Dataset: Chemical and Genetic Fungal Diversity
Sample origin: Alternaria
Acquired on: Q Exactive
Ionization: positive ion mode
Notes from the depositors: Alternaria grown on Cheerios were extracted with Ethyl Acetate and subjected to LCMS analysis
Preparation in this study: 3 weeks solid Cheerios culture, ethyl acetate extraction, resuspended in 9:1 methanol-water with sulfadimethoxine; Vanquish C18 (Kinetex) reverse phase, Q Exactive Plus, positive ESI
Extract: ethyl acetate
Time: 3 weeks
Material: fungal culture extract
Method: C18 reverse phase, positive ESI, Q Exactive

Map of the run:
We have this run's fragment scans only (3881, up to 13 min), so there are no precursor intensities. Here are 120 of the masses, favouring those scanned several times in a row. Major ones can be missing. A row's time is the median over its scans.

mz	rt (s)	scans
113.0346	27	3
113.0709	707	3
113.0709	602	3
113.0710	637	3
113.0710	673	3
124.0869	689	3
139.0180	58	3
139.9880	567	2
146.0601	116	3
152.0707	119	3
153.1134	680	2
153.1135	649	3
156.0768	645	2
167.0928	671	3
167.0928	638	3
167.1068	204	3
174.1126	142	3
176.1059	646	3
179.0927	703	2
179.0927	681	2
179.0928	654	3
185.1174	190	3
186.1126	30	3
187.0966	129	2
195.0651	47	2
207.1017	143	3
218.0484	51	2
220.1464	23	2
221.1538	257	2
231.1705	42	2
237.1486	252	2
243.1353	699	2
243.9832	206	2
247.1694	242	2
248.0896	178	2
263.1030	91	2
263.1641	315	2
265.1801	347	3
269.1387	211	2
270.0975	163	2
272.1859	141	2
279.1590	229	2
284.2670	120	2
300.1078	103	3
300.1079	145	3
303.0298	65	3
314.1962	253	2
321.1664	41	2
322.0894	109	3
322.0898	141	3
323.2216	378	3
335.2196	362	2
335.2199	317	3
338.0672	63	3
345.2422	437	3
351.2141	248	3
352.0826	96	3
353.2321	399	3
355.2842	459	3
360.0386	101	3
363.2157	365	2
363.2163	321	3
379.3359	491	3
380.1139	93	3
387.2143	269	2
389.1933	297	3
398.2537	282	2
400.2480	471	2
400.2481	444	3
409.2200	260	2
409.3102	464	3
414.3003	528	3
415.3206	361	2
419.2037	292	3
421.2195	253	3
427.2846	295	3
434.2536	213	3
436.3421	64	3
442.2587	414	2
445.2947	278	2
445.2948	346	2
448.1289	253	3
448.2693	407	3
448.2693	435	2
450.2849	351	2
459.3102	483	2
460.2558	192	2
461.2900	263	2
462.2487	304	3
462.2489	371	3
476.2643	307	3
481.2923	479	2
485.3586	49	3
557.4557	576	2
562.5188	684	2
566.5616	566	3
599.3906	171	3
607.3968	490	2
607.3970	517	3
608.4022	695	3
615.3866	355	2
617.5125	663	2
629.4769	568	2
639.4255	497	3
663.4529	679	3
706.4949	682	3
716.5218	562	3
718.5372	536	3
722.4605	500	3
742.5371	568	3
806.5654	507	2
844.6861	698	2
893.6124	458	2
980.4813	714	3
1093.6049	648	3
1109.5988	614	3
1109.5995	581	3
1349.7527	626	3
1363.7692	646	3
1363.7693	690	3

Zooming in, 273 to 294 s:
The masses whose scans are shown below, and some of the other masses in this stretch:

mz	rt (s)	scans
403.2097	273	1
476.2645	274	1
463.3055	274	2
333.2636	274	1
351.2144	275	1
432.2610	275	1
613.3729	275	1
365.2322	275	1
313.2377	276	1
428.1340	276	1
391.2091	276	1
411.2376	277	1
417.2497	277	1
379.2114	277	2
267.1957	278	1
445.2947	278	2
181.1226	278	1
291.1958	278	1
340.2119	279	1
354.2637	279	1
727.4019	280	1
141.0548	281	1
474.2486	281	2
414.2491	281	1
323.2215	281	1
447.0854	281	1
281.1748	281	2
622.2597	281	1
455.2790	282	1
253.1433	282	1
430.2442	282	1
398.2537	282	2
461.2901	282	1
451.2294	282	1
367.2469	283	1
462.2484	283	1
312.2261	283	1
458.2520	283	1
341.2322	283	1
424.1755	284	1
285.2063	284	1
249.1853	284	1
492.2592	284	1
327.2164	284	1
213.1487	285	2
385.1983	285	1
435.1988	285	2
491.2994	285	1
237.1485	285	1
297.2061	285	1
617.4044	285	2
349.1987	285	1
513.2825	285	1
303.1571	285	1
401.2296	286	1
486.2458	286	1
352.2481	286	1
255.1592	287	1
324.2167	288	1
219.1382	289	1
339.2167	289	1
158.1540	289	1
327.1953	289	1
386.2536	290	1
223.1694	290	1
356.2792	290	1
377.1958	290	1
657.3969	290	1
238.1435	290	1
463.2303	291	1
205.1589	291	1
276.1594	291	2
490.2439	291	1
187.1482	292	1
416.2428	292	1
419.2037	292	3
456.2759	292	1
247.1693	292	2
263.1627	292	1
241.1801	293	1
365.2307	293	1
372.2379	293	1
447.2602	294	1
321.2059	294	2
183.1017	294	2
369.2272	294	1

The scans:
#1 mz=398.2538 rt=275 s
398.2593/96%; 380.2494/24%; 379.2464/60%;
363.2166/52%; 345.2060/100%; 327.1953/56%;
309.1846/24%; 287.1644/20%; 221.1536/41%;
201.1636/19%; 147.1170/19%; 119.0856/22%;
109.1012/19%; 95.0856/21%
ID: C21H36NO6+; most likely C21H32O6 as [M+NH4]+. No structure assigned.
Annotated peaks:
95.0856: C7H11+
109.1012: C8H13+
119.0856: C9H11+
147.1170: C11H15+
201.1636: C15H21+
221.1536: C14H21O2+
287.1644: C18H23O3+
309.1846: C21H25O2+
327.1953: C21H27O3+
345.2060: C21H29O4+ (2 H2O + NH3 lost)
363.2166: C21H31O5+ (H2O + NH3 lost)

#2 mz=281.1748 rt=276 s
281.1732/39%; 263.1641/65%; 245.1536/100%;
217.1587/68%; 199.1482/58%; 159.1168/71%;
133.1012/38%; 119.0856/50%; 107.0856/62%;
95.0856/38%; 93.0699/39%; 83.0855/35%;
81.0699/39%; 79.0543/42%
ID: Composition C16H25O4+; not identified further.
Annotated peaks:
79.0543: C6H7+
81.0699: C6H9+
83.0855: C6H11+
93.0699: C7H9+
95.0856: C7H11+
107.0856: C8H11+
119.0856: C9H11+
159.1168: C12H15+
199.1482: C15H19+
217.1587: C15H21O+ (CH2O2 + H2O lost)
245.1536: C16H21O2+ (2 H2O lost)
263.1641: C16H23O3+ (H2O lost)
281.1732: precursor

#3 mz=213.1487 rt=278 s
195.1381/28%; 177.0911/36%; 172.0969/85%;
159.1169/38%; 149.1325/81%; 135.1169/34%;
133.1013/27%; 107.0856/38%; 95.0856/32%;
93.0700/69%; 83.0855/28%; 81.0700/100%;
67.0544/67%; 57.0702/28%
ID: Composition C12H21O3+; not identified further.
Annotated peaks:
57.0702: C4H9+
67.0544: C5H7+
81.0700: C6H9+
83.0855: C6H11+
93.0700: C7H9+
95.0856: C7H11+
107.0856: C8H11+
135.1169: C10H15+ (C2H6O3 lost)
149.1325: C11H17+ (CH2O2 + H2O lost)
159.1169: C12H15+ (3 H2O lost)
195.1381: C12H19O2+ (H2O lost)
Possible structures for C12H22O4 [M+H-H2O]+ (probability):
0.13 Dodecanedioic acid, O=C(O)CCCCCCCCCCC(=O)O
0.87 other

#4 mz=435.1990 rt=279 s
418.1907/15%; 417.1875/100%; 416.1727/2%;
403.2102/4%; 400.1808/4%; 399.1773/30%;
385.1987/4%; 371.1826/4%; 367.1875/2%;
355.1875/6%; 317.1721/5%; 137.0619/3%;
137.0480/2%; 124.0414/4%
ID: C21H32NaO8+; most likely C21H32O8 as [M+Na]+. No structure assigned.
Annotated peaks:
317.1721: C17H26NaO4+
355.1875: C20H28NaO4+ (CH4O4 lost)
371.1826: C20H28NaO5+ (CH2O2 + H2O lost)
417.1875: C21H30NaO7+ (H2O lost)

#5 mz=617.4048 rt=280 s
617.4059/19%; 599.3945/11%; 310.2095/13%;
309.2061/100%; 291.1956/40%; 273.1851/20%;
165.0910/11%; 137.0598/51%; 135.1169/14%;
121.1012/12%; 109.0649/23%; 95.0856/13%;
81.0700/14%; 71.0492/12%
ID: Composition C36H57O8+; not identified further.
Annotated peaks:
71.0492: C4H7O+
81.0700: C6H9+
95.0856: C7H11+
109.0649: C7H9O+
135.1169: C10H15+
137.0598: C8H9O2+
165.0910: C10H13O2+
273.1851: C18H25O2+
291.1956: C18H27O3+
309.2061: C18H29O4+
599.3945: C36H55O7+ (H2O lost)
617.4059: precursor

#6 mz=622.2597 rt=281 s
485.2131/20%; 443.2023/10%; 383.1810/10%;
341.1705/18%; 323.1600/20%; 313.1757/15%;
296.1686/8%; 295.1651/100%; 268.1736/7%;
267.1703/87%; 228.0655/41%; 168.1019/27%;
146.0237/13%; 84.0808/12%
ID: Tentative formulas, best first: C29H40N3O12+ 0.20. Small ions: 84.0808 C5H10N+.

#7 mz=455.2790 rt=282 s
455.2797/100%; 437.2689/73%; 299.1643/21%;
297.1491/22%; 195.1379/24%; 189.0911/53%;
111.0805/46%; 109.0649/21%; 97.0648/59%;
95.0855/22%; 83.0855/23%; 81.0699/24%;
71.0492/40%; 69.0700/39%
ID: Composition C28H39O5+; not identified further.
Annotated peaks:
69.0700: C5H9+
71.0492: C4H7O+
81.0699: C6H9+
83.0855: C6H11+
95.0855: C7H11+
97.0648: C6H9O+
109.0649: C7H9O+
111.0805: C7H11O+
189.0911: C12H13O2+
195.1379: C12H19O2+
297.1491: C19H21O3+
299.1643: C19H23O3+
437.2689: C28H37O4+ (H2O lost)
455.2797: precursor

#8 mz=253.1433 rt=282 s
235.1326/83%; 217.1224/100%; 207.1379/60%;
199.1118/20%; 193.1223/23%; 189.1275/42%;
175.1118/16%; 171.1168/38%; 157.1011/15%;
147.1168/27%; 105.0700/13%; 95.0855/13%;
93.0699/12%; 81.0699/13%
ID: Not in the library, but it fragments like 14-Hydroxy-Parthenolide (C=C1C(=O)OC2C1CCC(CO)=CCCC1(C)OC21) offset by -12.0000 = -C. That gives C14H20O4 ([M+H]+). Treat the relationship as a lead only.
Annotated peaks:
81.0699: C6H9+
93.0699: C7H9+
95.0855: C7H11+
105.0700: C8H9+
147.1168: C11H15+
157.1011: C12H13+
171.1168: C13H15+
175.1118: C12H15O+ (C2H6O3 lost)
189.1275: C13H17O+ (CH2O2 + H2O lost)
193.1223: C12H17O2+ (C2H4O2 lost)
199.1118: C14H15O+ (3 H2O lost)
207.1379: C13H19O2+ (CH2O2 lost)
217.1224: C14H17O2+ (2 H2O lost)
235.1326: C14H19O3+ (H2O lost)

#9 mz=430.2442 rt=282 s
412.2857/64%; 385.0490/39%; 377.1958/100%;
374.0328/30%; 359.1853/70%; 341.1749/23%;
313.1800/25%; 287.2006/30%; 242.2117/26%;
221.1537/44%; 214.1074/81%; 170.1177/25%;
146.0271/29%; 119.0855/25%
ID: Appears at about the same time as scan 4, and the two masses fit one molecule, C21H32O8, as [M+Na]+ there and [M+NH4]+ here. That would make the ion C21H36NO8+.
Annotated peaks:
119.0855: C9H11+
170.1177: C9H16NO2+
214.1074: C10H16NO4+
221.1537: C14H21O2+
242.2117: C14H28NO2+
287.2006: C19H27O2+
313.1800: C20H25O3+
341.1749: C21H25O4+
359.1853: C21H27O5+
377.1958: C21H29O6+ (2 H2O + NH3 lost)

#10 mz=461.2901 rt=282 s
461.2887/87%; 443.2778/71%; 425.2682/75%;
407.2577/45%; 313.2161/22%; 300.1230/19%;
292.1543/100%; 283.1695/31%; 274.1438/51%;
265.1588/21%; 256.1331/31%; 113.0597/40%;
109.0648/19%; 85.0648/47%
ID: Composition C27H41O6+; not identified further.
Annotated peaks:
85.0648: C5H9O+
109.0648: C7H9O+
113.0597: C6H9O2+
283.1695: C19H23O2+
313.2161: C21H29O2+
407.2577: C27H35O3+ (3 H2O lost)
425.2682: C27H37O4+ (2 H2O lost)
443.2778: C27H39O5+ (H2O lost)
461.2887: precursor

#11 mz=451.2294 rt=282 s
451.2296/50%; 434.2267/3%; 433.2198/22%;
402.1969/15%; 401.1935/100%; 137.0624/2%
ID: Tentative composition C22H36NaO8+.
Annotated peaks:
433.2198: C22H34NaO7+ (H2O lost)
451.2296: precursor

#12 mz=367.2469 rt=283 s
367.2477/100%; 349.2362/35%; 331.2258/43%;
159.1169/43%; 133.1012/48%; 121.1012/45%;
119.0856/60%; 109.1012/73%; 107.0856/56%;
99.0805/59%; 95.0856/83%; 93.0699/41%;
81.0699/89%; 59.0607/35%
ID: Composition C21H35O5+; not identified further.
Annotated peaks:
81.0699: C6H9+
93.0699: C7H9+
95.0856: C7H11+
99.0805: C6H11O+
107.0856: C8H11+
109.1012: C8H13+
119.0856: C9H11+
159.1169: C12H15+
331.2258: C21H31O3+ (2 H2O lost)
349.2362: C21H33O4+ (H2O lost)
367.2477: precursor

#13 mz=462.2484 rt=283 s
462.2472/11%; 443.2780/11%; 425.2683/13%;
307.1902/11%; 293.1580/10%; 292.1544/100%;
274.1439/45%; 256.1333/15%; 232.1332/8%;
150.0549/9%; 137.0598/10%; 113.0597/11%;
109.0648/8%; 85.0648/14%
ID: Tentative composition C25H36NO7+.
Annotated peaks:
85.0648: C5H9O+
109.0648: C7H9O+
113.0597: C6H9O2+
137.0598: C8H9O2+
150.0549: C8H8NO2+
232.1332: C14H18NO2+
256.1333: C16H18NO2+
274.1439: C16H20NO3+
292.1544: C16H22NO4+
307.1902: C18H27O4+
462.2472: precursor

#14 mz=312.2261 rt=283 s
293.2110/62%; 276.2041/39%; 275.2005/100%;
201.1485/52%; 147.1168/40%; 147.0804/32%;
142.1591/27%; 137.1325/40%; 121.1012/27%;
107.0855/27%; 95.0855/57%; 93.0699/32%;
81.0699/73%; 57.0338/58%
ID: Tentative composition C18H31O4+. What was isolated is the M+1 isotope of that ion.

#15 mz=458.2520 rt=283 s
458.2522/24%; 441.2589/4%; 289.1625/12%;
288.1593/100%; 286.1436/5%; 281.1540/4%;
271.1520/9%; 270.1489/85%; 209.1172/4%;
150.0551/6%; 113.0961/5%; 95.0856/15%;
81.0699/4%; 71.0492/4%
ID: Composition C26H36NO6+; not identified further.
Annotated peaks:
71.0492: C4H7O+
81.0699: C6H9+
95.0856: C7H11+
113.0961: C7H13O+
150.0551: C8H8NO2+
209.1172: C12H17O3+
270.1489: C17H20NO2+
281.1540: C19H21O2+
286.1436: C17H20NO3+
288.1593: C17H22NO3+
458.2522: precursor

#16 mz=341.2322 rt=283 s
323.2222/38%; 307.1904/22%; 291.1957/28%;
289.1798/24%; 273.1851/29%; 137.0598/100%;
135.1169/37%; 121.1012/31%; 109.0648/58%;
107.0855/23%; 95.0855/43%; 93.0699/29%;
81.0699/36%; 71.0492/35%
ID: Composition C19H33O5+; not identified further.
Annotated peaks:
71.0492: C4H7O+
81.0699: C6H9+
93.0699: C7H9+
95.0855: C7H11+
107.0855: C8H11+
109.0648: C7H9O+
135.1169: C10H15+
137.0598: C8H9O2+
273.1851: C18H25O2+
289.1798: C18H25O3+
291.1957: C18H27O3+
307.1904: C18H27O4+
323.2222: C19H31O4+ (H2O lost)

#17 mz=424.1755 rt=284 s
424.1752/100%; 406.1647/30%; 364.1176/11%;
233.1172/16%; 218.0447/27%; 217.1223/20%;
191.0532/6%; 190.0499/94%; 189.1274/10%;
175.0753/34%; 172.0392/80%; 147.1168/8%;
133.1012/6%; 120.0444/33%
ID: C24H26NO6+; most likely C24H25NO6 as [M+H]+. No structure assigned.
Annotated peaks:
120.0444: C7H6NO+
147.1168: C11H15+
172.0392: C10H6NO2+
175.0753: C11H11O2+
189.1274: C13H17O+
190.0499: C10H8NO3+
217.1223: C14H17O2+
218.0447: C11H8NO4+
233.1172: C14H17O3+
364.1176: C21H18NO5+ (C3H8O lost)
406.1647: C24H24NO5+ (H2O lost)
424.1752: precursor

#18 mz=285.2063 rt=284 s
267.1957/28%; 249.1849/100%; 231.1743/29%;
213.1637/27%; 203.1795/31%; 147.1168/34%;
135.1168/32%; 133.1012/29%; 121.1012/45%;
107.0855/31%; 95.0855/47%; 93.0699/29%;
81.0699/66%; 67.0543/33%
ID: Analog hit: FA 18:2;O3 | [M+H-H2O]+ | delta -26.0157 | -C2H2. That gives C16H29O4+. The scaffold is a hypothesis.
Annotated peaks:
67.0543: C5H7+
81.0699: C6H9+
93.0699: C7H9+
95.0855: C7H11+
107.0855: C8H11+
135.1168: C10H15+
147.1168: C11H15+
203.1795: C15H23+
213.1637: C16H21+
231.1743: C16H23O+ (3 H2O lost)
249.1849: C16H25O2+ (2 H2O lost)
267.1957: C16H27O3+ (H2O lost)

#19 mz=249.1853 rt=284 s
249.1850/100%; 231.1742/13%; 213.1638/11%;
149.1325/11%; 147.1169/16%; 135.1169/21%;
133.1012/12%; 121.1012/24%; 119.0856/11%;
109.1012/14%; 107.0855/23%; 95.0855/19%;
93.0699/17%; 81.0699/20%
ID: Composition C16H25O2+; not identified further.
Annotated peaks:
81.0699: C6H9+
93.0699: C7H9+
95.0855: C7H11+
107.0855: C8H11+
109.1012: C8H13+
119.0856: C9H11+
135.1169: C10H15+
147.1169: C11H15+
149.1325: C11H17+
213.1638: C16H21+ (2 H2O lost)
231.1742: C16H23O+ (H2O lost)
249.1850: precursor

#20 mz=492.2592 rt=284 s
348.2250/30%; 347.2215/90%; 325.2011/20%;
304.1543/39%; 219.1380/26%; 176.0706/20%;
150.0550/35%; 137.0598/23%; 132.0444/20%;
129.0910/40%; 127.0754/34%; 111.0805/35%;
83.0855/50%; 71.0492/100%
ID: Tentative composition C26H38NO8+.
Annotated peaks:
71.0492: C4H7O+
83.0855: C6H11+
111.0805: C7H11O+
127.0754: C7H11O2+
129.0910: C7H13O2+
132.0444: C8H6NO+
137.0598: C8H9O2+
150.0550: C8H8NO2+
176.0706: C10H10NO2+
219.1380: C14H19O2+
304.1543: C17H22NO4+
325.2011: C18H29O5+
347.2215: C21H31O4+

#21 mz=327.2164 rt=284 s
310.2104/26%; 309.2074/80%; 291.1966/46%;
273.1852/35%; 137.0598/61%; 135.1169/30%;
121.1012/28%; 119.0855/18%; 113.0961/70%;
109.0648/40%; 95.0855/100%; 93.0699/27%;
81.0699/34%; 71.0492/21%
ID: Composition C18H31O5+; not identified further.
Annotated peaks:
71.0492: C4H7O+
81.0699: C6H9+
93.0699: C7H9+
95.0855: C7H11+
109.0648: C7H9O+
113.0961: C7H13O+
119.0855: C9H11+
135.1169: C10H15+
137.0598: C8H9O2+
273.1852: C18H25O2+ (3 H2O lost)
291.1966: C18H27O3+ (2 H2O lost)

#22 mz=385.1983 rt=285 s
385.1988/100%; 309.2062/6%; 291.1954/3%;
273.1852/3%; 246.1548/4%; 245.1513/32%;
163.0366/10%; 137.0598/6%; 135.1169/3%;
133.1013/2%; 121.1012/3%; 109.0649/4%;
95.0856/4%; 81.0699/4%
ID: C21H30NaO5+; most likely C21H30O5 as [M+Na]+. No structure assigned.
Annotated peaks:
81.0699: C6H9+
95.0856: C7H11+
109.0649: C7H9O+
135.1169: C10H15+
137.0598: C8H9O2+
163.0366: C7H8NaO3+
245.1513: C14H22NaO2+
273.1852: C18H25O2+
291.1954: C18H27O3+ (C3H3NaO2 lost)
309.2062: C18H29O4+ (C3HNaO lost)
385.1988: precursor

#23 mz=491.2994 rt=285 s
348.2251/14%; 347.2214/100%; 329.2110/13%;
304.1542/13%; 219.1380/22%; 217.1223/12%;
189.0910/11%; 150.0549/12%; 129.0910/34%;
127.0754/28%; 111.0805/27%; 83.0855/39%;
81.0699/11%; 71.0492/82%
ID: Tentative composition C28H43O7+.
Annotated peaks:
71.0492: C4H7O+
81.0699: C6H9+
83.0855: C6H11+
111.0805: C7H11O+
127.0754: C7H11O2+
129.0910: C7H13O2+
189.0910: C12H13O2+
217.1223: C14H17O2+
219.1380: C14H19O2+
329.2110: C21H29O3+
347.2214: C21H31O4+

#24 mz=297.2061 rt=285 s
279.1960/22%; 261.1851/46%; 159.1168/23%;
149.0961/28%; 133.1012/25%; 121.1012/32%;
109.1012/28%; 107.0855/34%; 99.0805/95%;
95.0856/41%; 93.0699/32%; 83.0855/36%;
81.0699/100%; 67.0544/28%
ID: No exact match. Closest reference: FA 18:2;O3 ([M+H-H2O]+ 311.2217), shifted by -14.0157 (-CH2). Ion formula C17H29O4+. The scaffold is a hypothesis.
Annotated peaks:
67.0544: C5H7+
81.0699: C6H9+
83.0855: C6H11+
93.0699: C7H9+
95.0856: C7H11+
107.0855: C8H11+
109.1012: C8H13+
149.0961: C10H13O+
159.1168: C12H15+
261.1851: C17H25O2+ (2 H2O lost)
279.1960: C17H27O3+ (H2O lost)

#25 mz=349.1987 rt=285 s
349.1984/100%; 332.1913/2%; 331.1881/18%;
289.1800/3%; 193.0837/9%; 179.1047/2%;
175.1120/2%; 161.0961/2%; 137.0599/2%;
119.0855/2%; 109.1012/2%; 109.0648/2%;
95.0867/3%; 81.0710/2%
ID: Tentative composition C18H30NaO5+.
Annotated peaks:
109.0648: C7H9O+
109.1012: C8H13+
119.0855: C9H11+
137.0599: C8H9O2+
161.0961: C11H13O+
175.1120: C12H15O+
179.1047: C9H16NaO2+
193.0837: C9H14NaO3+
289.1800: C18H25O3+
331.1881: C18H28NaO4+ (H2O lost)
349.1984: precursor

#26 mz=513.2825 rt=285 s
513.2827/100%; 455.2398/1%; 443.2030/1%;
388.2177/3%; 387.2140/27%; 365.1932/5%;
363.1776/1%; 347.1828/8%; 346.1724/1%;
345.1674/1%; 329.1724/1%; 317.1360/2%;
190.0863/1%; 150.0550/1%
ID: C28H42NaO7+; most likely C28H42O7 as [M+Na]+. No structure assigned.
Annotated peaks:
317.1360: C16H22NaO5+
329.1724: C18H26NaO4+
345.1674: C18H26NaO5+
347.1828: C18H28NaO5+
365.1932: C18H30NaO6+
387.2140: C21H32NaO5+
455.2398: C25H36NaO6+ (C3H6O lost)
513.2827: precursor

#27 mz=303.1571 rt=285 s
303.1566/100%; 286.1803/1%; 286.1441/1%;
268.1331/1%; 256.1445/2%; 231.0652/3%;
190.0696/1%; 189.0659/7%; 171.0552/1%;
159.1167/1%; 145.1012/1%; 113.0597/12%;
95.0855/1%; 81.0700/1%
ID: C16H24NaO4+; most likely C16H24O4 as [M+Na]+. No structure assigned.
Annotated peaks:
81.0700: C6H9+
95.0855: C7H11+
113.0597: C6H9O2+
145.1012: C11H13+
159.1167: C12H15+
303.1566: precursor

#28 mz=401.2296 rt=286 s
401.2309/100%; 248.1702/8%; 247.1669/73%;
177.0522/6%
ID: C22H34NaO5+; most likely C22H34O5 as [M+Na]+. No structure assigned. Class: Prenol lipids.
Annotated peaks:
177.0522: C8H10NaO3+
247.1669: C14H24NaO2+
401.2309: precursor
Possible structures for C22H34O5 [M+Na]+ (probability):
0.09 Tricycloalternarene 7b, COC1CCC2=C(CC3C(C(C)CCC(O)C(C)(C)O)=CCC3(C)O2)C1=O
0.07 Tricycloalternarene 7a, COC1CCC(=O)C2=C1OC1(C)CC=C(C(C)CCC(O)C(C)(C)O)C1C2
0.84 other

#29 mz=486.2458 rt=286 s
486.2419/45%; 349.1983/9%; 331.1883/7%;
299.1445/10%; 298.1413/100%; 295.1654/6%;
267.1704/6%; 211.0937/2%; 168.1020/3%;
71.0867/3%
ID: C25H37NNaO7+; most likely C25H37NO7 as [M+Na]+. No structure assigned. Another ion of the same compound would help confirm this.
Annotated peaks:
298.1413: C16H21NNaO3+
331.1883: C18H28NaO4+
349.1983: C18H30NaO5+
486.2419: precursor

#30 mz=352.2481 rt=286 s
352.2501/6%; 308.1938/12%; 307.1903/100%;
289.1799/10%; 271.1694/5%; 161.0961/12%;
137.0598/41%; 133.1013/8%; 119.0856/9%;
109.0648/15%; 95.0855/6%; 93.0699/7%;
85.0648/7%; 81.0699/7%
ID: C20H34NO4+; most likely C20H30O4 as [M+NH4]+. No structure assigned.
Annotated peaks:
81.0699: C6H9+
85.0648: C5H9O+
93.0699: C7H9+
95.0855: C7H11+
109.0648: C7H9O+
119.0856: C9H11+
137.0598: C8H9O2+
161.0961: C11H13O+
271.1694: C18H23O2+
289.1799: C18H25O3+
307.1903: C18H27O4+ (C2H7N lost)
352.2501: precursor

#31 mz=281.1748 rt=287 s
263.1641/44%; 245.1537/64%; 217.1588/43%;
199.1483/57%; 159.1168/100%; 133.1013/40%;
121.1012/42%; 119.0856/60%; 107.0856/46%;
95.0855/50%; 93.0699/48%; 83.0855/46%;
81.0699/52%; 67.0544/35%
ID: Comes out with scan 27, and the two masses fit one molecule, C16H24O4, as [M+Na]+ there and [M+H]+ here. That would make the ion C16H25O4+.
Annotated peaks:
67.0544: C5H7+
81.0699: C6H9+
83.0855: C6H11+
93.0699: C7H9+
95.0855: C7H11+
107.0856: C8H11+
119.0856: C9H11+
159.1168: C12H15+
199.1483: C15H19+
217.1588: C15H21O+ (CH2O2 + H2O lost)
245.1537: C16H21O2+ (2 H2O lost)
263.1641: C16H23O3+ (H2O lost)

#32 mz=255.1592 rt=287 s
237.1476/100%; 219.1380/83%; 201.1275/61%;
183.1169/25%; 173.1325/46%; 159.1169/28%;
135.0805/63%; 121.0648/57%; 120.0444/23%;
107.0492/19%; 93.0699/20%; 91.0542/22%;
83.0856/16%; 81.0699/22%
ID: C14H23O4+; most likely C14H22O4 as [M+H]+. No structure assigned.
Annotated peaks:
81.0699: C6H9+
83.0856: C6H11+
91.0542: C7H7+
93.0699: C7H9+
107.0492: C7H7O+
121.0648: C8H9O+
135.0805: C9H11O+
159.1169: C12H15+
173.1325: C13H17+
183.1169: C14H15+
201.1275: C14H17O+ (3 H2O lost)
219.1380: C14H19O2+ (2 H2O lost)

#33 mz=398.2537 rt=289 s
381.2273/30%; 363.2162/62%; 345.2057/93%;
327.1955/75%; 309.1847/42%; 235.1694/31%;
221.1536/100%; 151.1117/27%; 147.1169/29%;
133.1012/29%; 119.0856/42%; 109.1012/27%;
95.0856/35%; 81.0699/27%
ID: C21H36NO6+; most likely C21H32O6 as [M+NH4]+. No structure assigned.
Annotated peaks:
81.0699: C6H9+
95.0856: C7H11+
109.1012: C8H13+
119.0856: C9H11+
147.1169: C11H15+
151.1117: C10H15O+
221.1536: C14H21O2+
235.1694: C15H23O2+
309.1847: C21H25O2+
327.1955: C21H27O3+
345.2057: C21H29O4+ (2 H2O + NH3 lost)
363.2162: C21H31O5+ (H2O + NH3 lost)
381.2273: C21H33O6+ (NH3 lost)

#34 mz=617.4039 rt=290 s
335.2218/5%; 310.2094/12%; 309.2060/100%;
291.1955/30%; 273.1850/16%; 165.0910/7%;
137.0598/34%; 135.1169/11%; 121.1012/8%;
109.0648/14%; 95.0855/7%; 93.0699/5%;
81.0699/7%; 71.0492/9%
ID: Composition C36H57O8+; not identified further.
Annotated peaks:
71.0492: C4H7O+
81.0699: C6H9+
93.0699: C7H9+
95.0855: C7H11+
109.0648: C7H9O+
135.1169: C10H15+
137.0598: C8H9O2+
165.0910: C10H13O2+
273.1850: C18H25O2+
291.1955: C18H27O3+
309.2060: C18H29O4+
335.2218: C20H31O4+

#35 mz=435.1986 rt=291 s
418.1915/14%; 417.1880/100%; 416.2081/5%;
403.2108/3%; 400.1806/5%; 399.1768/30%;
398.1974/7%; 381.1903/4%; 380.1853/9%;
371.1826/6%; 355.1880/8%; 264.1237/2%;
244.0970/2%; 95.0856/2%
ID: C21H32NaO8+; most likely C21H32O8 as [M+Na]+. No structure assigned.
Annotated peaks:
355.1880: C20H28NaO4+ (CH4O4 lost)
371.1826: C20H28NaO5+ (CH2O2 + H2O lost)
417.1880: C21H30NaO7+ (H2O lost)

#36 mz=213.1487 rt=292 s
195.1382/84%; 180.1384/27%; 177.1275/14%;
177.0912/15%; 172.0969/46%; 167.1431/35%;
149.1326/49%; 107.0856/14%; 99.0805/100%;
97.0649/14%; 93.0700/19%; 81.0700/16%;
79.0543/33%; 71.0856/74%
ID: Composition C12H21O3+; not identified further.
Annotated peaks:
71.0856: C5H11+
79.0543: C6H7+
81.0700: C6H9+
93.0700: C7H9+
97.0649: C6H9O+
99.0805: C6H11O+
107.0856: C8H11+
149.1326: C11H17+ (CH2O2 + H2O lost)
167.1431: C11H19O+ (CH2O2 lost)
177.1275: C12H17O+ (2 H2O lost)
195.1382: C12H19O2+ (H2O lost)

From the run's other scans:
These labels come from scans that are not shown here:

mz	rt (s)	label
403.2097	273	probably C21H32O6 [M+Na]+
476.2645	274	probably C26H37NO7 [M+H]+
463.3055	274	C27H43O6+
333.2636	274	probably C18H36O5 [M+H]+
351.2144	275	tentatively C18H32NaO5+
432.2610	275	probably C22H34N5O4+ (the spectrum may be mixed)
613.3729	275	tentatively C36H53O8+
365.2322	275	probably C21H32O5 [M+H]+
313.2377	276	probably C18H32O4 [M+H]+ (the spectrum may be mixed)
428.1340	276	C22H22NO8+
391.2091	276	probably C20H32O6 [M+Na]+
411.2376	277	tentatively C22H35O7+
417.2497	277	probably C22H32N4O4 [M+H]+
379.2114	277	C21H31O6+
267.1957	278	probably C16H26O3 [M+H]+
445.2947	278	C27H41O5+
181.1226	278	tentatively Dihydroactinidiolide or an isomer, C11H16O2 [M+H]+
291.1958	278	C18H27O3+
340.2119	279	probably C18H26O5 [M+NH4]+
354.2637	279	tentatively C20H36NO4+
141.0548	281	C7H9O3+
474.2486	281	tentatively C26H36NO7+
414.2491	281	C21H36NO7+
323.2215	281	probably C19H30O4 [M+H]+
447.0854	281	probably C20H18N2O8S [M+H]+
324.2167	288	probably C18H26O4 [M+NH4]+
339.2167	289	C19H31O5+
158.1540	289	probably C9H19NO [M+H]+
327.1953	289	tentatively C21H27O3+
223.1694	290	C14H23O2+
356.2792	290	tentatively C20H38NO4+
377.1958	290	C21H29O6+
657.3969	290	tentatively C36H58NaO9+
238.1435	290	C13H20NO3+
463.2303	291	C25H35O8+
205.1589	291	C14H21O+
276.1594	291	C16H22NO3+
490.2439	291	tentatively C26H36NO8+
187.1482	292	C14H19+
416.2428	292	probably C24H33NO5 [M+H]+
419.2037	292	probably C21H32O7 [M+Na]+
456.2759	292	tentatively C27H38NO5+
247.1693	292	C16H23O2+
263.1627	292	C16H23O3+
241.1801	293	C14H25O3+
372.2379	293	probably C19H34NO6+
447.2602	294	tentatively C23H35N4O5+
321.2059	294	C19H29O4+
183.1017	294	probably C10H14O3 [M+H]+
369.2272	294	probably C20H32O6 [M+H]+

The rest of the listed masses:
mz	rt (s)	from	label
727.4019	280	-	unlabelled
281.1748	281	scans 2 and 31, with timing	probably [M+H]+ of the molecule that gives 303.1571 (C16H24O4)
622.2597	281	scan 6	unlabelled
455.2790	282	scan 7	C28H39O5+
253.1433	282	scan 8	probably C14H20O4 [M+H]+
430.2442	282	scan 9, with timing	probably [M+NH4]+ of the molecule that gives 435.1988 (C21H32O8)
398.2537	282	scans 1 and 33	probably C21H32O6 [M+NH4]+
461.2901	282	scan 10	C27H41O6+
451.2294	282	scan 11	tentatively C22H36NaO8+
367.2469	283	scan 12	C21H35O5+
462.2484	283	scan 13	tentatively C25H36NO7+
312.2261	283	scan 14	perhaps an isotope peak of C18H31O4+
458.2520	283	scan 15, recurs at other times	C26H36NO6+ (perhaps background, or a peak's tail)
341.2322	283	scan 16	C19H33O5+
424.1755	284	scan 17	probably C24H25NO6 [M+H]+
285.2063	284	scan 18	C16H29O4+
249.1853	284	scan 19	C16H25O2+
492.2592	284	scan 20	tentatively C26H38NO8+
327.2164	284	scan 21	C18H31O5+
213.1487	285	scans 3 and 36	C12H21O3+
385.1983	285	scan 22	probably C21H30O5 [M+Na]+
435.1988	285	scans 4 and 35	probably C21H32O8 [M+Na]+
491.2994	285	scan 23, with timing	probably [M+H]+ of the molecule that gives 513.2825 (C28H42O7)
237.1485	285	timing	probably [M+H-H2O]+ of the molecule that gives 255.1592 (C14H22O4)
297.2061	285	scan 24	C17H29O4+
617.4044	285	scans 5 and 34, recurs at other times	C36H57O8+ (perhaps background, or a peak's tail)
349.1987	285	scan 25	tentatively C18H30NaO5+
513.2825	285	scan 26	probably C28H42O7 [M+Na]+
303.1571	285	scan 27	probably C16H24O4 [M+Na]+
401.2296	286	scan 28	probably C22H34O5 [M+Na]+
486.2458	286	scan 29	probably C25H37NO7 [M+Na]+
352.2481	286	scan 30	probably C20H30O4 [M+NH4]+
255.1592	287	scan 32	probably C14H22O4 [M+H]+
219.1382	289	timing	probably [M+H-2H2O]+ of the molecule that gives 255.1592 (C14H22O4)
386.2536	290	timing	probably [M+NH4]+ of the molecule that gives 369.2272 (C20H32O6)
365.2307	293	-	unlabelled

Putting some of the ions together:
- At 285 s, 2 masses probably come from one molecule, C21H32O8: 435.1988 [M+Na]+ and 430.2442 [M+NH4]+.
- At 285 s, 2 masses probably come from one molecule, C28H42O7: 513.2825 [M+Na]+ and 491.2994 [M+H]+.
- At 285 s, 2 masses probably come from one molecule, C16H24O4: 303.1571 [M+Na]+ and 281.1748 [M+H]+.
- At 287 s, 3 masses probably come from one molecule, C14H22O4: 255.1592 [M+H]+, 237.1485 [M+H-H2O]+ and 219.1382 [M+H-2H2O]+.
- At 294 s, 2 masses probably come from one molecule, C20H32O6: 369.2272 [M+H]+ and 386.2536 [M+NH4]+.